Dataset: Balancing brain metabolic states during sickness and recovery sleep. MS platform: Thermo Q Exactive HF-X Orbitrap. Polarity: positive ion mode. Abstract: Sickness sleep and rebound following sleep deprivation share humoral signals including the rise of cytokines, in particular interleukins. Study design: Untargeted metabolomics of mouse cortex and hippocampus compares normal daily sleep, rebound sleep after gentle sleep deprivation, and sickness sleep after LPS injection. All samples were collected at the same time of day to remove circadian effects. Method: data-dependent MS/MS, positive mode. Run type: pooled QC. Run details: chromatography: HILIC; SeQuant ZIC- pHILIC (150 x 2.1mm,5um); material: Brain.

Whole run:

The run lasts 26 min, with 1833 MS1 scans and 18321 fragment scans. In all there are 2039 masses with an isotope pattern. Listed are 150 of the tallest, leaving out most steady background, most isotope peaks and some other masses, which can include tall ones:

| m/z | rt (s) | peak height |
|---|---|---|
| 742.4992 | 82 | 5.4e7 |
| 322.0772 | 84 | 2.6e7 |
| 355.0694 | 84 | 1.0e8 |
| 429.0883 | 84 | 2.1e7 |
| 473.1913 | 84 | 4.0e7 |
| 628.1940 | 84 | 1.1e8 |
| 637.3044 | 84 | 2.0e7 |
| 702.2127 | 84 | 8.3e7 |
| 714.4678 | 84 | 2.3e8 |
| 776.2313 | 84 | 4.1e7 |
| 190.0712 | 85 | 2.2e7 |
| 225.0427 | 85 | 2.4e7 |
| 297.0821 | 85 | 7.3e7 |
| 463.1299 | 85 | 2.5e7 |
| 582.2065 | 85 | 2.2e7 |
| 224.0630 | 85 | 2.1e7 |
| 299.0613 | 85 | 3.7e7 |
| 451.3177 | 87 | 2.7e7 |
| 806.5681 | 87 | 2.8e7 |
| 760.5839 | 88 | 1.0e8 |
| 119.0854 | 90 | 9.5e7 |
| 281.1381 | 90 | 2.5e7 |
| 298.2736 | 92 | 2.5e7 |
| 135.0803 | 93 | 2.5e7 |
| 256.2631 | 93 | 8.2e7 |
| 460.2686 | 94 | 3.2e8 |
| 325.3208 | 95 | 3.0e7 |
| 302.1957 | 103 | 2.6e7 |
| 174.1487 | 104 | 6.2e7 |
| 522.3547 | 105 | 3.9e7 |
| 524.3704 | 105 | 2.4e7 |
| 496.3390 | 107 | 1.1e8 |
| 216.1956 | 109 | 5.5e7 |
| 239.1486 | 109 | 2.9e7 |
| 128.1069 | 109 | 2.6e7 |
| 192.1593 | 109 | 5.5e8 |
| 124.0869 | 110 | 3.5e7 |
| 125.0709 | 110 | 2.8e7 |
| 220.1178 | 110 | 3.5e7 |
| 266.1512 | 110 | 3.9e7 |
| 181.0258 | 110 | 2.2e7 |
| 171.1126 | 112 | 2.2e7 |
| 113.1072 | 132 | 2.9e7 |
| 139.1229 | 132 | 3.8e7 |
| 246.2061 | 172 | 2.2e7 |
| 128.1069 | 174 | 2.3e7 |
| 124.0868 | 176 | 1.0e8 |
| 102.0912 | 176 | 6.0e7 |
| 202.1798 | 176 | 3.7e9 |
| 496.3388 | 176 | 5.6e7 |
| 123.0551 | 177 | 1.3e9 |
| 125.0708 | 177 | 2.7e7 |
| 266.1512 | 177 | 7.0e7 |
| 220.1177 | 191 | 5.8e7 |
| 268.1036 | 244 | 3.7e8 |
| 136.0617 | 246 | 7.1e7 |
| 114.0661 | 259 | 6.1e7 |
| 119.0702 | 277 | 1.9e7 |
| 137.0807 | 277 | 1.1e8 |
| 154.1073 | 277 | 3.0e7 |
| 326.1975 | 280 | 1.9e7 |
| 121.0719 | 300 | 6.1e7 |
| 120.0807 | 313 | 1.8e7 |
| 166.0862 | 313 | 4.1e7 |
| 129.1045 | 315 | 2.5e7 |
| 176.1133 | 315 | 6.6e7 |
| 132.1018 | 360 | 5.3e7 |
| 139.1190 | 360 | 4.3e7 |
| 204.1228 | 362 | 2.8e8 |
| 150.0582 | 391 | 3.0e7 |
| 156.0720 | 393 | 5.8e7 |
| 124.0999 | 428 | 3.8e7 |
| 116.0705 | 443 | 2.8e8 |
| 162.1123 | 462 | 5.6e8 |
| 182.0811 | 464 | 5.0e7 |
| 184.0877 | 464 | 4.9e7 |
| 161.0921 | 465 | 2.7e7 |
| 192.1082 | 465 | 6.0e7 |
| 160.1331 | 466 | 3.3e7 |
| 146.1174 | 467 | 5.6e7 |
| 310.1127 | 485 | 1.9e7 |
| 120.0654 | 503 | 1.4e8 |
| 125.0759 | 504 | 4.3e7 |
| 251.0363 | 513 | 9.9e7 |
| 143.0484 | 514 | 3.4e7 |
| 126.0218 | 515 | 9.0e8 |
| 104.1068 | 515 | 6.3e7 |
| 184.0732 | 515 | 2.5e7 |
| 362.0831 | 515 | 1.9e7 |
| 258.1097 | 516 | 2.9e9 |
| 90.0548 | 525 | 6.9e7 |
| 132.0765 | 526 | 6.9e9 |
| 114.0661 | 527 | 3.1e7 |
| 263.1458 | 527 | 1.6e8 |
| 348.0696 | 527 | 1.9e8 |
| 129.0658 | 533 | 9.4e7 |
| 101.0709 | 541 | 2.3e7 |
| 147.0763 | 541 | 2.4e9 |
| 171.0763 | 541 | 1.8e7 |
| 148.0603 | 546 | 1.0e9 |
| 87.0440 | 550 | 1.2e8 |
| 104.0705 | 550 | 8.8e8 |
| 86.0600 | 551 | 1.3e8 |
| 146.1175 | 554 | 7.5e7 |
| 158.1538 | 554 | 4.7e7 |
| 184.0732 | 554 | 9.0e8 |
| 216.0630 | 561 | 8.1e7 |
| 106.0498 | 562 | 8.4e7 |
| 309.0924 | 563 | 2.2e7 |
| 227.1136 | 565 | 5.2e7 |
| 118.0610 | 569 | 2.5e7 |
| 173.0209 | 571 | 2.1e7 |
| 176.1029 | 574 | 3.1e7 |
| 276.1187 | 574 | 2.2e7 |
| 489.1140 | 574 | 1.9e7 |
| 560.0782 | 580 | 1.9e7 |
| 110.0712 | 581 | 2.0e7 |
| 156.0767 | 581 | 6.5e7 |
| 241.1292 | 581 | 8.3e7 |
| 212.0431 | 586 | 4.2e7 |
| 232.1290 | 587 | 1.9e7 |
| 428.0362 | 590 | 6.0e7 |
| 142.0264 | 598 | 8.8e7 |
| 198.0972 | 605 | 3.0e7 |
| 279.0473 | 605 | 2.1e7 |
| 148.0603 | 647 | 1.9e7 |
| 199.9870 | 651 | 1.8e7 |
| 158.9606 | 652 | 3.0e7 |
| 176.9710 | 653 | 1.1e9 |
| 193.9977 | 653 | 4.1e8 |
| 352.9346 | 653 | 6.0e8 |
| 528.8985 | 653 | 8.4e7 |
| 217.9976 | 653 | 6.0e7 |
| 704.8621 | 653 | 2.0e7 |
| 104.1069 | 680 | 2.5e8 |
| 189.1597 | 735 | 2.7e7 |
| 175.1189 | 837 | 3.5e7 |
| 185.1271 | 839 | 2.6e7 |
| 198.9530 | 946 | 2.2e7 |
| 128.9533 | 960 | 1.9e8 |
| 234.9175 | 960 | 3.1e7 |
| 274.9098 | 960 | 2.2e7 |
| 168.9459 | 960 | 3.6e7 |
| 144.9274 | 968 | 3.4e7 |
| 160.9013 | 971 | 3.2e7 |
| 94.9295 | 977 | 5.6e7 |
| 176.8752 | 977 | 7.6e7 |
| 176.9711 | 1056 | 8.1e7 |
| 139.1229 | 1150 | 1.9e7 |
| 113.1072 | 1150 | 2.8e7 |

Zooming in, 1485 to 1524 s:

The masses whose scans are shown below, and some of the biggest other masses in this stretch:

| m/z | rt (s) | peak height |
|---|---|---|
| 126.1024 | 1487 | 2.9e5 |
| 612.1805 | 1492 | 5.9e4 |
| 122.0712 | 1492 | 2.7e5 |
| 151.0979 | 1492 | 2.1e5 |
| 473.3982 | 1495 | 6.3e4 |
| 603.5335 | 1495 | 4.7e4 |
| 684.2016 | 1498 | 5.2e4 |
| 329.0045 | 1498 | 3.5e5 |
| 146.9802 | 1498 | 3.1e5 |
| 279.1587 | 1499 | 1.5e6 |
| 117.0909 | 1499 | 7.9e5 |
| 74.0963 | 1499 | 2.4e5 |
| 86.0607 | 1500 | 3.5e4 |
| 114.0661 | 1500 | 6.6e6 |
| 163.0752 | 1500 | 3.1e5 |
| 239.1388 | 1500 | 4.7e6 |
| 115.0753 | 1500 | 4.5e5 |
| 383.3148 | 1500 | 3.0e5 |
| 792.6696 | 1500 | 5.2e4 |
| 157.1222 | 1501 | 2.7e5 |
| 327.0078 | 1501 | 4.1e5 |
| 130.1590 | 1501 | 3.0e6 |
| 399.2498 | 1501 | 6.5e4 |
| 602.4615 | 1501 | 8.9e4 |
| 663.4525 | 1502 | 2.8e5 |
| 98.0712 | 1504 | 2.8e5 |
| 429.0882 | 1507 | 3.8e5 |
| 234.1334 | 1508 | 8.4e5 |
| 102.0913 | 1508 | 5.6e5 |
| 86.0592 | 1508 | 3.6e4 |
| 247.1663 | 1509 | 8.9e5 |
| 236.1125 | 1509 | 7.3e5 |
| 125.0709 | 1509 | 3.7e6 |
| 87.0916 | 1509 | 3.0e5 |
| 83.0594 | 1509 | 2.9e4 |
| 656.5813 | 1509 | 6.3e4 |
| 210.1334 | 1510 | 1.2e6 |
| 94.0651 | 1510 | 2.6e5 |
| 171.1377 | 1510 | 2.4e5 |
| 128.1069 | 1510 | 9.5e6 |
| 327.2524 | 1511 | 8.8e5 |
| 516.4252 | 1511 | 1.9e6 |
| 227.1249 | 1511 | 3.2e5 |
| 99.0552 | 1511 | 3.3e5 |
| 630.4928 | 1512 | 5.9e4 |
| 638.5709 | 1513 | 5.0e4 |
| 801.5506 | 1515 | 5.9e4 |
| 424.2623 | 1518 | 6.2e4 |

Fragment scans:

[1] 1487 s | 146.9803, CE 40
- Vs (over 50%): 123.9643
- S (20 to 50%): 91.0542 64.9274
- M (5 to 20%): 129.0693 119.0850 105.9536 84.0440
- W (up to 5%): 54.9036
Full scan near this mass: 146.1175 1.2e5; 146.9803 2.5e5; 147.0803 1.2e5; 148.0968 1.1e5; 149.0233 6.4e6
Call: Unassigned. The spectrum may be mixed.

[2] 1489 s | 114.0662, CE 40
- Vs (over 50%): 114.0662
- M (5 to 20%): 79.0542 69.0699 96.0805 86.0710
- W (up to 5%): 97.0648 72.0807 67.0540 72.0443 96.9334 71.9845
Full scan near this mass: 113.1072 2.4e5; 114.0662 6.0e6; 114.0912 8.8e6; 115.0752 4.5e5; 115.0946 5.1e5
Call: Tentative composition C4H8N3O+. This spectrum alone may not be enough to confirm it. The spectrum may be mixed.

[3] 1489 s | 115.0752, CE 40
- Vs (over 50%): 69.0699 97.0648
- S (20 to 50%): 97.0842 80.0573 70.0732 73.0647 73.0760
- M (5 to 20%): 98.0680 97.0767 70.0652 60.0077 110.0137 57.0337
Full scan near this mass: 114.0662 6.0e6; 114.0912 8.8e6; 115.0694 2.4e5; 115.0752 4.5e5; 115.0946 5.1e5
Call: Neutral losses: H2O to 97.0648, CH2O2 to 69.0699. Fragments with one fitting formula: 97.0648 C6H9O+, 73.0760 C3H9N2+, 73.0647 C4H9O+, 70.0652 C4H8N+, 69.0699 C5H9+, 57.0337 C3H5O+. The spectrum may be mixed.

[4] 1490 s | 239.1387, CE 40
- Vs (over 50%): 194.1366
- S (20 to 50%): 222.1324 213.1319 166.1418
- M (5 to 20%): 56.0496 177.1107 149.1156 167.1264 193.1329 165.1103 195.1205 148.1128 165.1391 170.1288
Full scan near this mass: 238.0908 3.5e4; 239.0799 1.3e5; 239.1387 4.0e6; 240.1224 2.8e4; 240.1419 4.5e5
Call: Tentative composition C12H19N2O3+. Another ion of the same compound would help confirm this. Much of the strong signal is not assigned to this ion.

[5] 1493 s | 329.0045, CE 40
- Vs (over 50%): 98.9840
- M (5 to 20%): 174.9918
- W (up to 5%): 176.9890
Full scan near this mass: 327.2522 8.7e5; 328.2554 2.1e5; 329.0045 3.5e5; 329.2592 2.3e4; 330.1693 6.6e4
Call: Candidate ion formulas, none certain: C7H11ClN4O7P+, score 0.09.

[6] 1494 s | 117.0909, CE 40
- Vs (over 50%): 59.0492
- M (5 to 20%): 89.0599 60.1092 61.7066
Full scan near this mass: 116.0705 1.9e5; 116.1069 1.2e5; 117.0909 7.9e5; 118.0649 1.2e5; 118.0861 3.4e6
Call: The ion is C6H13O2+.
Fragment ions:
  59.0492 C3H7O+ (C3H6O lost)
  89.0599 C4H9O2+ (C2H4 lost)

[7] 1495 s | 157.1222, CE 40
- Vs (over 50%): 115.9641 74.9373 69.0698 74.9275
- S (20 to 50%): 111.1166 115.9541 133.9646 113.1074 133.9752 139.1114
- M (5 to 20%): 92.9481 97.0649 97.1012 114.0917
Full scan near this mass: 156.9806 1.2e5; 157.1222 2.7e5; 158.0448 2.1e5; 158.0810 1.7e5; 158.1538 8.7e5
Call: Ion C9H17O2+, likely [M+H]+ of C9H16O2; structure open. Much of the strong signal is not assigned to this ion. The spectrum may be mixed.

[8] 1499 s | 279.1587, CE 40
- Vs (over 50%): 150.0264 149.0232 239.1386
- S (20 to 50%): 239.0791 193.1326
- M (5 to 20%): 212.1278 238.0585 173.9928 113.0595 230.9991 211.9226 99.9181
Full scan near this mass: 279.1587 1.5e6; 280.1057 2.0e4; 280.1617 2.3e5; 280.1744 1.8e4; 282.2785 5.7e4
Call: The ion is C16H23O4+. Much of the strong signal is not assigned to this ion.

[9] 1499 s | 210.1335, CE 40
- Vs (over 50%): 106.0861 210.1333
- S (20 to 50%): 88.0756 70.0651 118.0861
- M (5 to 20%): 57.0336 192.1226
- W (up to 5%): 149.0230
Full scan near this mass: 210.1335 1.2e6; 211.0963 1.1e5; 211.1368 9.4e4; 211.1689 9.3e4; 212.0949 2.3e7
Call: Likely bis-tris, OCCN(CCO)C(CO)(CO)CO or a close isomer (C8H19NO5, [M+H]+). Likely class: Organonitrogen compounds.
Fragment ions:
  57.0336 C3H5O+
  70.0651 C4H8N+
  88.0756 C4H10NO+
  106.0861 C4H12NO2+
  118.0861 C5H12NO2+ (C3H8O3 lost)
  192.1226 C8H18NO4+ (H2O lost)
  210.1333 C8H20NO5+ (precursor)
Chance of each structure for C8H19NO5 [M+H]+:
  bis-tris, OCCN(CCO)C(CO)(CO)CO: 0.44
  something else: 0.56

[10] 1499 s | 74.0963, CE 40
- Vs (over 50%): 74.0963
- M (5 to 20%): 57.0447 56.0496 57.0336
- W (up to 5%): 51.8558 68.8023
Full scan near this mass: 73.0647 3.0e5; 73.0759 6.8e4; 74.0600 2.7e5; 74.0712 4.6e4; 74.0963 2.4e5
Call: Tentative composition C4H12N+. The spectrum may be mixed.

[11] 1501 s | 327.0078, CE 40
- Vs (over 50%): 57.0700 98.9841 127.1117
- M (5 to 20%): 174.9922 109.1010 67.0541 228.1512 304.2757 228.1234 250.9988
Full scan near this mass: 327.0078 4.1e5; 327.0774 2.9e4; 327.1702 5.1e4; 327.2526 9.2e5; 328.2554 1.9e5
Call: Tentative composition C9H19Cl3O4P+. The spectrum may be mixed.
Fragment ions:
  57.0700 C4H9+
  67.0541 C5H7+
  109.1010 C8H13+
  127.1117 C8H15O+

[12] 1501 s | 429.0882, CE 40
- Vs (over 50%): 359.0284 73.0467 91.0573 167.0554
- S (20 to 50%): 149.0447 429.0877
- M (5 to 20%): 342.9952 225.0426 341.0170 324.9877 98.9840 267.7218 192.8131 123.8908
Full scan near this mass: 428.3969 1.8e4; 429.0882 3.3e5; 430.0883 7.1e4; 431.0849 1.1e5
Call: Likely siloxane background ion.

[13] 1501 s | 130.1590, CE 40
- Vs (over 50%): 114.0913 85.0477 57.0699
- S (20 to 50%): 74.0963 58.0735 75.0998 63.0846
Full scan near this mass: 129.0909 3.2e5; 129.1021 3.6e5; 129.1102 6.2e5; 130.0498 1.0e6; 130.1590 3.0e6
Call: The ion is C8H20N+. Much of the strong signal is not assigned to this ion.

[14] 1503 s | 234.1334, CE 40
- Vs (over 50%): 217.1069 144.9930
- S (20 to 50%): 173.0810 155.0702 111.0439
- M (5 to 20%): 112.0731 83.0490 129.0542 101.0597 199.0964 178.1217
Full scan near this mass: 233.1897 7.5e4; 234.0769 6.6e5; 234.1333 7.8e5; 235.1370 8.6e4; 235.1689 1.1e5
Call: Likely Lactone G (AA-DEG), O=C1CCCCC(=O)OCCOCCO1 or a close isomer (C10H16O5, [M+NH4]+).
Fragment ions:
  83.0490 C5H7O+
  101.0597 C5H9O2+
  111.0439 C6H7O2+
  129.0542 C6H9O3+
  155.0702 C8H11O3+
  173.0810 C8H13O4+ (C2H7NO lost)
  199.0964 C10H15O4+ (H2O + NH3 lost)
  217.1069 C10H17O5+ (NH3 lost)
Chance of each structure for C10H16O5 [M+NH4]+:
  Lactone G (AA-DEG), O=C1CCCCC(=O)OCCOCCO1: 0.39
  9,10-dimethyl-1,4,7-trioxacycloundecane-8,11-dione, CC1C(=O)OCCOCCOC(=O)C1C: 0.03
  something else: 0.58

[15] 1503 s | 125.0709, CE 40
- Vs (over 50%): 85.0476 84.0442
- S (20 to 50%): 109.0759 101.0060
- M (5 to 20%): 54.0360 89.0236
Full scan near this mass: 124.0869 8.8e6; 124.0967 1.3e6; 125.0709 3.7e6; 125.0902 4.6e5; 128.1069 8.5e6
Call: The ion is C6H9N2O+. Much of the strong signal is not assigned to this ion.

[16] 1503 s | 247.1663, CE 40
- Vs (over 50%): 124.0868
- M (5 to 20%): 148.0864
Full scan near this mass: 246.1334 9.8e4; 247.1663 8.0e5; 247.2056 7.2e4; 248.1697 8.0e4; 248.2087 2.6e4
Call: Tentative composition C12H19N6+.
Fragment ions:
  124.0868 C6H10N3+
  148.0864 C8H10N3+ (C4H9N3 lost)

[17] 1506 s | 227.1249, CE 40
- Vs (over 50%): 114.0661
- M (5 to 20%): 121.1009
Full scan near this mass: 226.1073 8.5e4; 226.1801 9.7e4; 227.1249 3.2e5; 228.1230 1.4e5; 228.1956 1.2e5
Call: The ion at 114.0661 would be the monomer if this is a proton-bound dimer. Candidate ion formulas, none certain: C8H15N6O2+, score 0.31. Fragments with one fitting formula: 114.0661 C4H8N3O+.

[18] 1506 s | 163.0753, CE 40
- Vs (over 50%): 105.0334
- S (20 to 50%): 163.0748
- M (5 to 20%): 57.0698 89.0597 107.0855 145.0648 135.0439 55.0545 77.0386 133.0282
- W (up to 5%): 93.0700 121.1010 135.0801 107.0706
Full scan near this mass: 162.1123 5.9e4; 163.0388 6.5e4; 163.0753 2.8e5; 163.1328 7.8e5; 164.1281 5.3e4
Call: [M+H]+ of C10H10O2, probably Allyl benzoate, C=CCOC(=O)c1ccccc1. The spectrum may be mixed.
Fragment ions:
  55.0545 C4H7+
  77.0386 C6H5+ phenyl
  93.0700 C7H9+ (C3H2O2 lost)
  105.0334 C7H5O+ benzoyl
  107.0855 C8H11+ (C2O2 lost)
  133.0282 C8H5O2+ (C2H6 lost)
  135.0439 C8H7O2+ (C2H4 lost)
  135.0801 C9H11O+ (CO lost)
  145.0648 C10H9O+ (H2O lost)
  163.0748 C10H11O2+ (precursor)
Chance of each structure for C10H10O2 [M+H]+:
  Allyl benzoate, C=CCOC(=O)c1ccccc1: 0.74
  Benzoylacetone, CC(=O)CC(=O)c1ccccc1: 0.04
  something else: 0.22

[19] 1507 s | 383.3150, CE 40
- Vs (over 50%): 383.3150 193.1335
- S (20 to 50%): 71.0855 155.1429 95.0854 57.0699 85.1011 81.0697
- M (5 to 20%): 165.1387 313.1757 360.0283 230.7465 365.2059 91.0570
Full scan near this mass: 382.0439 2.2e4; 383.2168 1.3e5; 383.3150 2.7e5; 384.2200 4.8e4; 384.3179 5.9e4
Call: Tentative composition C23H43O4+.
Fragment ions:
  57.0699 C4H9+
  71.0855 C5H11+
  81.0697 C6H9+
  85.1011 C6H13+
  95.0854 C7H11+
  155.1429 C10H19O+
  383.3150 C23H43O4+ (precursor)

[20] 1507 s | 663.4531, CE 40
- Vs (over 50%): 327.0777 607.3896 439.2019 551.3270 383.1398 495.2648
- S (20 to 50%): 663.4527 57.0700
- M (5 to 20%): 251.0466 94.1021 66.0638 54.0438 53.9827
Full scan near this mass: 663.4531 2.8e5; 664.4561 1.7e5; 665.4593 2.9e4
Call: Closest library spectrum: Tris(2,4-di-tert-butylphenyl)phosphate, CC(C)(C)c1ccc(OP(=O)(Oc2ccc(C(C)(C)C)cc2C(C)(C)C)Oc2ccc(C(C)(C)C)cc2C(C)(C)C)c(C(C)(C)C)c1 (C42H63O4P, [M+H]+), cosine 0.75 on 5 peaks; too weak to name it. Candidate ion formulas, none certain: C42H64O4P+, score 0.76. The first would be C42H63O4P as [M+H]+. If C42H64O4P+: fragment formulas: 607.3896 C38H56O4P+, 551.3270 C34H48O4P+, 495.2648 C30H40O4P+, 439.2019 C26H32O4P+, 383.1398 C22H24O4P+, 327.0777 C18H16O4P+, 251.0466 C12H12O4P+, 57.0700 C4H9+. Neutral losses: C4H8 to 607.3896.

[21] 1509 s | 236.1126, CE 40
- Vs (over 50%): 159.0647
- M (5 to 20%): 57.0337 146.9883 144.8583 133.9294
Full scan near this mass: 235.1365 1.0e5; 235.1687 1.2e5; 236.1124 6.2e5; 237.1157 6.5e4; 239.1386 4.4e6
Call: Likely triacetin, CC(=O)OCC(COC(C)=O)OC(C)=O or a close isomer (C9H14O6, [M+NH4]+).
Fragment ions:
  57.0337 C3H5O+
  159.0647 C7H11O4+ (C2H7NO2 lost)
Chance of each structure for C9H14O6 [M+NH4]+:
  triacetin, CC(=O)OCC(COC(C)=O)OC(C)=O: 0.48
  something else: 0.52

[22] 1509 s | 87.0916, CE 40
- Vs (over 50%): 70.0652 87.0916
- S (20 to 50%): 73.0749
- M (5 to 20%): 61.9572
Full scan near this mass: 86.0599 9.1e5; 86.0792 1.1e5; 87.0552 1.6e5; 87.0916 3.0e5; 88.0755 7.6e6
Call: Ion C4H11N2+, likely [M+H]+ of C4H10N2; structure open. Likely class: Organonitrogen compounds.
Fragment ions:
  70.0652 C4H8N+ (NH3 lost)
  87.0916 C4H11N2+ (precursor)
Chance of each structure for C4H10N2 [M+H]+:
  2-methylcyclopropane-1,1-diamine, CC1CC1(N)N: 0.08
  3-iminobutan-2-amine, CC(=N)C(C)N: 0.05
  but-3-ene-2,2-diamine, C=CC(C)(N)N: 0.05
  something else: 0.82

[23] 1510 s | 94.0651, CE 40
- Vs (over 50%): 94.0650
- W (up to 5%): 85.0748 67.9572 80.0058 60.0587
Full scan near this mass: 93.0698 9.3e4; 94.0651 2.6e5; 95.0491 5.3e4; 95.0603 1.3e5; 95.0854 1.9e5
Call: Tentative composition C6H8N+.

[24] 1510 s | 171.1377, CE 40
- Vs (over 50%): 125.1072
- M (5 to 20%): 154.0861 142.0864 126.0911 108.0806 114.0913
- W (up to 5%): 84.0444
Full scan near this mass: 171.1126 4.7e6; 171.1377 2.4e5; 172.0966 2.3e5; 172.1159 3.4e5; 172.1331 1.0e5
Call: Tentative composition C10H19O2+. The spectrum may be mixed.

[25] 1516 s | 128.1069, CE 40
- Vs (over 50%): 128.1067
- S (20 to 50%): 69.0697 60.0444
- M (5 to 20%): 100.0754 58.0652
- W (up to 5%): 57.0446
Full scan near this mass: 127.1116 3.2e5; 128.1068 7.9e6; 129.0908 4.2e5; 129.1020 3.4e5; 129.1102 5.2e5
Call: The ion is C7H14NO+.
Fragment ions:
  58.0652 C3H8N+ (C4H6O lost)
  60.0444 C2H6NO+ (C5H8 lost)
  69.0697 C5H9+ (C2H5NO lost)
  100.0754 C5H10NO+ (C2H4 lost)
  128.1067 C7H14NO+ (precursor)

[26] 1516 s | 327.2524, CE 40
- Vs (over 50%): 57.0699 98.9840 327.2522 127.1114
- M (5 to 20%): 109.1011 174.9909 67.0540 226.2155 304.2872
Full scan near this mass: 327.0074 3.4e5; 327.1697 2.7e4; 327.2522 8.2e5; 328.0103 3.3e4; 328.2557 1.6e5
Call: The ion is C19H35O4+. May be an in-source fragment.
Fragment ions:
  57.0699 C4H9+
  67.0540 C5H7+
  109.1011 C8H13+
  127.1114 C8H15O+
  327.2522 C19H35O4+ (precursor)

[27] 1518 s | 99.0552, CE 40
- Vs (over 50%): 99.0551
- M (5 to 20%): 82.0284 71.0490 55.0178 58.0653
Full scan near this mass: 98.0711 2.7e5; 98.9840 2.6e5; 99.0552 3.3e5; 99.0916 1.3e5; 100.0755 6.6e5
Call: The ion is C4H7N2O+.
Fragment ions:
  55.0178 C3H3O+ (CH4N2 lost)
  82.0284 C4H4NO+ (NH3 lost)
  99.0551 C4H7N2O+ (precursor)
Chance of each structure for C4H6N2O [M+H]+:
  4,6-dihydro-3H-pyridazin-5-one, O=C1CCN=NC1: 0.06
  4,5-dihydro-3H-pyridazin-6-one, O=C1CCCN=N1: 0.06
  something else: 0.88

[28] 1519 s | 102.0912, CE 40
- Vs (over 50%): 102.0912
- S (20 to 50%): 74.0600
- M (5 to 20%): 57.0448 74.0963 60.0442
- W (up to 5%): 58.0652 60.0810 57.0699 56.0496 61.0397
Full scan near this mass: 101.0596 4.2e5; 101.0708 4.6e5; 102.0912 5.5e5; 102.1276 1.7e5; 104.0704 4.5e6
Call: The ion is C5H12NO+. Likely class: Carboxylic acids and derivatives.
Fragment ions:
  56.0496 C3H6N+ (C2H6O lost)
  57.0699 C4H9+ (CH3NO lost)
  58.0652 C3H8N+ (C2H4O lost)
  60.0442 C2H6NO+ (C3H6 lost)
  60.0810 C3H10N+ (C2H2O lost)
  74.0600 C3H8NO+ (C2H4 lost)
  74.0963 C4H12N+ (CO lost)
  102.0912 C5H12NO+ (precursor)

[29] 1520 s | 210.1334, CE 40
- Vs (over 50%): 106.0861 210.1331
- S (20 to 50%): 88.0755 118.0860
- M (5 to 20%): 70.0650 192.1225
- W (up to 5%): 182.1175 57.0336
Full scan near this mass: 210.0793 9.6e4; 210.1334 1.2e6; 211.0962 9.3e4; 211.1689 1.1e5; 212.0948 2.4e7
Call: The ion is C8H20NO5+. Likely class: Organonitrogen compounds.
Fragment ions:
  57.0336 C3H5O+
  70.0650 C4H8N+
  88.0755 C4H10NO+
  106.0861 C4H12NO2+
  118.0860 C5H12NO2+ (C3H8O3 lost)
  192.1225 C8H18NO4+ (H2O lost)
  210.1331 C8H20NO5+ (precursor)

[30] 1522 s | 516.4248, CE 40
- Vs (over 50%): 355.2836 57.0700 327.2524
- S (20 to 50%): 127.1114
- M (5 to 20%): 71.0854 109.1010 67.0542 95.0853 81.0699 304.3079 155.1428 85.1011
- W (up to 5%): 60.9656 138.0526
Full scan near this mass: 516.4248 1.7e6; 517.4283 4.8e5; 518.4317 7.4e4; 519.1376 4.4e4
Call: Ion C29H58NO6+, likely [M+NH4]+ of C29H54O6; structure open. Likely class: Glycerolipids.
Fragment ions:
  57.0700 C4H9+
  67.0542 C5H7+
  71.0854 C5H11+
  81.0699 C6H9+
  85.1011 C6H13+
  95.0853 C7H11+
  109.1010 C8H13+
  127.1114 C8H15O+
  155.1428 C10H19O+
  327.2524 C19H35O4+
  355.2836 C21H39O4+

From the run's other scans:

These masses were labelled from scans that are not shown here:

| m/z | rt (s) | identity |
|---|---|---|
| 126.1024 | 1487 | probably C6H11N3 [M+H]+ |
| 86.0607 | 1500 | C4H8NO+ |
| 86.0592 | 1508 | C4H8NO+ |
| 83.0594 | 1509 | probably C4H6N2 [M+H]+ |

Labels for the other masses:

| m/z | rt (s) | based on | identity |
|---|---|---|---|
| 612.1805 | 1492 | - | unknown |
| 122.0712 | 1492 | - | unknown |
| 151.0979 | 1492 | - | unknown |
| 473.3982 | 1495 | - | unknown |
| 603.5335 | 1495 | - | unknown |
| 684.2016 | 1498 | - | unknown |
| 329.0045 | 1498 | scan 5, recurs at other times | unknown (perhaps background, or a peak's tail) |
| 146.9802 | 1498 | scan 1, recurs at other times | unknown (perhaps background, or a peak's tail) |
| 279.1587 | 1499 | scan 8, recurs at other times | probably C16H23O4+ (the spectrum may be mixed) (perhaps background, or a peak's tail) |
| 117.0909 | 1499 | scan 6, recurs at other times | C6H13O2+ (perhaps background, or a peak's tail) |
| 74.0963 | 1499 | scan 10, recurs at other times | tentatively C4H12N+ (the spectrum may be mixed) (perhaps background, or a peak's tail) |
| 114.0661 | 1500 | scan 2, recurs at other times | tentatively C4H8N3O+ (the spectrum may be mixed) (perhaps background, or a peak's tail) |
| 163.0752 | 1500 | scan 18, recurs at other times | likely Allyl benzoate, C10H10O2 [M+H]+ (the spectrum may be mixed) (perhaps background, or a peak's tail) |
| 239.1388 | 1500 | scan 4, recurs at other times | tentatively C12H19N2O3+ (the spectrum may be mixed) (perhaps background, or a peak's tail) |
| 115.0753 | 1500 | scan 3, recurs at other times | unknown (perhaps background, or a peak's tail) |
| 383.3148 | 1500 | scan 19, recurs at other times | tentatively C23H43O4+ (perhaps background, or a peak's tail) |
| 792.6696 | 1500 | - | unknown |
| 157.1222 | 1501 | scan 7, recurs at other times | probably C9H16O2 [M+H]+ (the spectrum may be mixed) (perhaps background, or a peak's tail) |
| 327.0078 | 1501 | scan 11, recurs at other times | tentatively C9H19Cl3O4P+ (the spectrum may be mixed) (perhaps background, or a peak's tail) |
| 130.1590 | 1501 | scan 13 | probably C8H20N+ (the spectrum may be mixed) |
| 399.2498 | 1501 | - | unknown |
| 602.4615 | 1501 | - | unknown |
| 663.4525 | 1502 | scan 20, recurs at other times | unknown (perhaps background, or a peak's tail) |
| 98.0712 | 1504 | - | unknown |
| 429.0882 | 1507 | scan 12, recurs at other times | probably a siloxane background ion (perhaps background, or a peak's tail) |
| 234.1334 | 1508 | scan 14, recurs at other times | likely Lactone G (AA-DEG) or an isomer, C10H16O5 [M+NH4]+, usually a lab contaminant (perhaps background, or a peak's tail) |
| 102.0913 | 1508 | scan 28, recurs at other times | C5H12NO+ (perhaps background, or a peak's tail) |
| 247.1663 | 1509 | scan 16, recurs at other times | tentatively C12H19N6+ (perhaps background, or a peak's tail) |
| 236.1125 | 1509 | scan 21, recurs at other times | likely triacetin or an isomer, C9H14O6 [M+NH4]+ (perhaps background, or a peak's tail) |
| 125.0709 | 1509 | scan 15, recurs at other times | probably C6H9N2O+ (the spectrum may be mixed) (perhaps background, or a peak's tail) |
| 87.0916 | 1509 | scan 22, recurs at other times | probably C4H10N2 [M+H]+ (perhaps background, or a peak's tail) |
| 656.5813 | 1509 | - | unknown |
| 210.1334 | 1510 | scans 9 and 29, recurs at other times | likely bis-tris or an isomer, C8H19NO5 [M+H]+, usually a lab contaminant (perhaps background, or a peak's tail) |
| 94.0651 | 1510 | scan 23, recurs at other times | tentatively C6H8N+ (perhaps background, or a peak's tail) |
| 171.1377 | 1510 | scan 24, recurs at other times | tentatively C10H19O2+ (the spectrum may be mixed) (perhaps background, or a peak's tail) |
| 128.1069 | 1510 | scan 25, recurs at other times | C7H14NO+ (perhaps background, or a peak's tail) |
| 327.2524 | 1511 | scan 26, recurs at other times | probably C19H35O4+ (perhaps background, or a peak's tail) |
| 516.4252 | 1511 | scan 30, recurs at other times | probably C29H54O6 [M+NH4]+ (perhaps background, or a peak's tail) |
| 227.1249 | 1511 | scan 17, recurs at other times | unknown (perhaps background, or a peak's tail) |
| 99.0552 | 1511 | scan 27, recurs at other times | C4H7N2O+ (perhaps background, or a peak's tail) |
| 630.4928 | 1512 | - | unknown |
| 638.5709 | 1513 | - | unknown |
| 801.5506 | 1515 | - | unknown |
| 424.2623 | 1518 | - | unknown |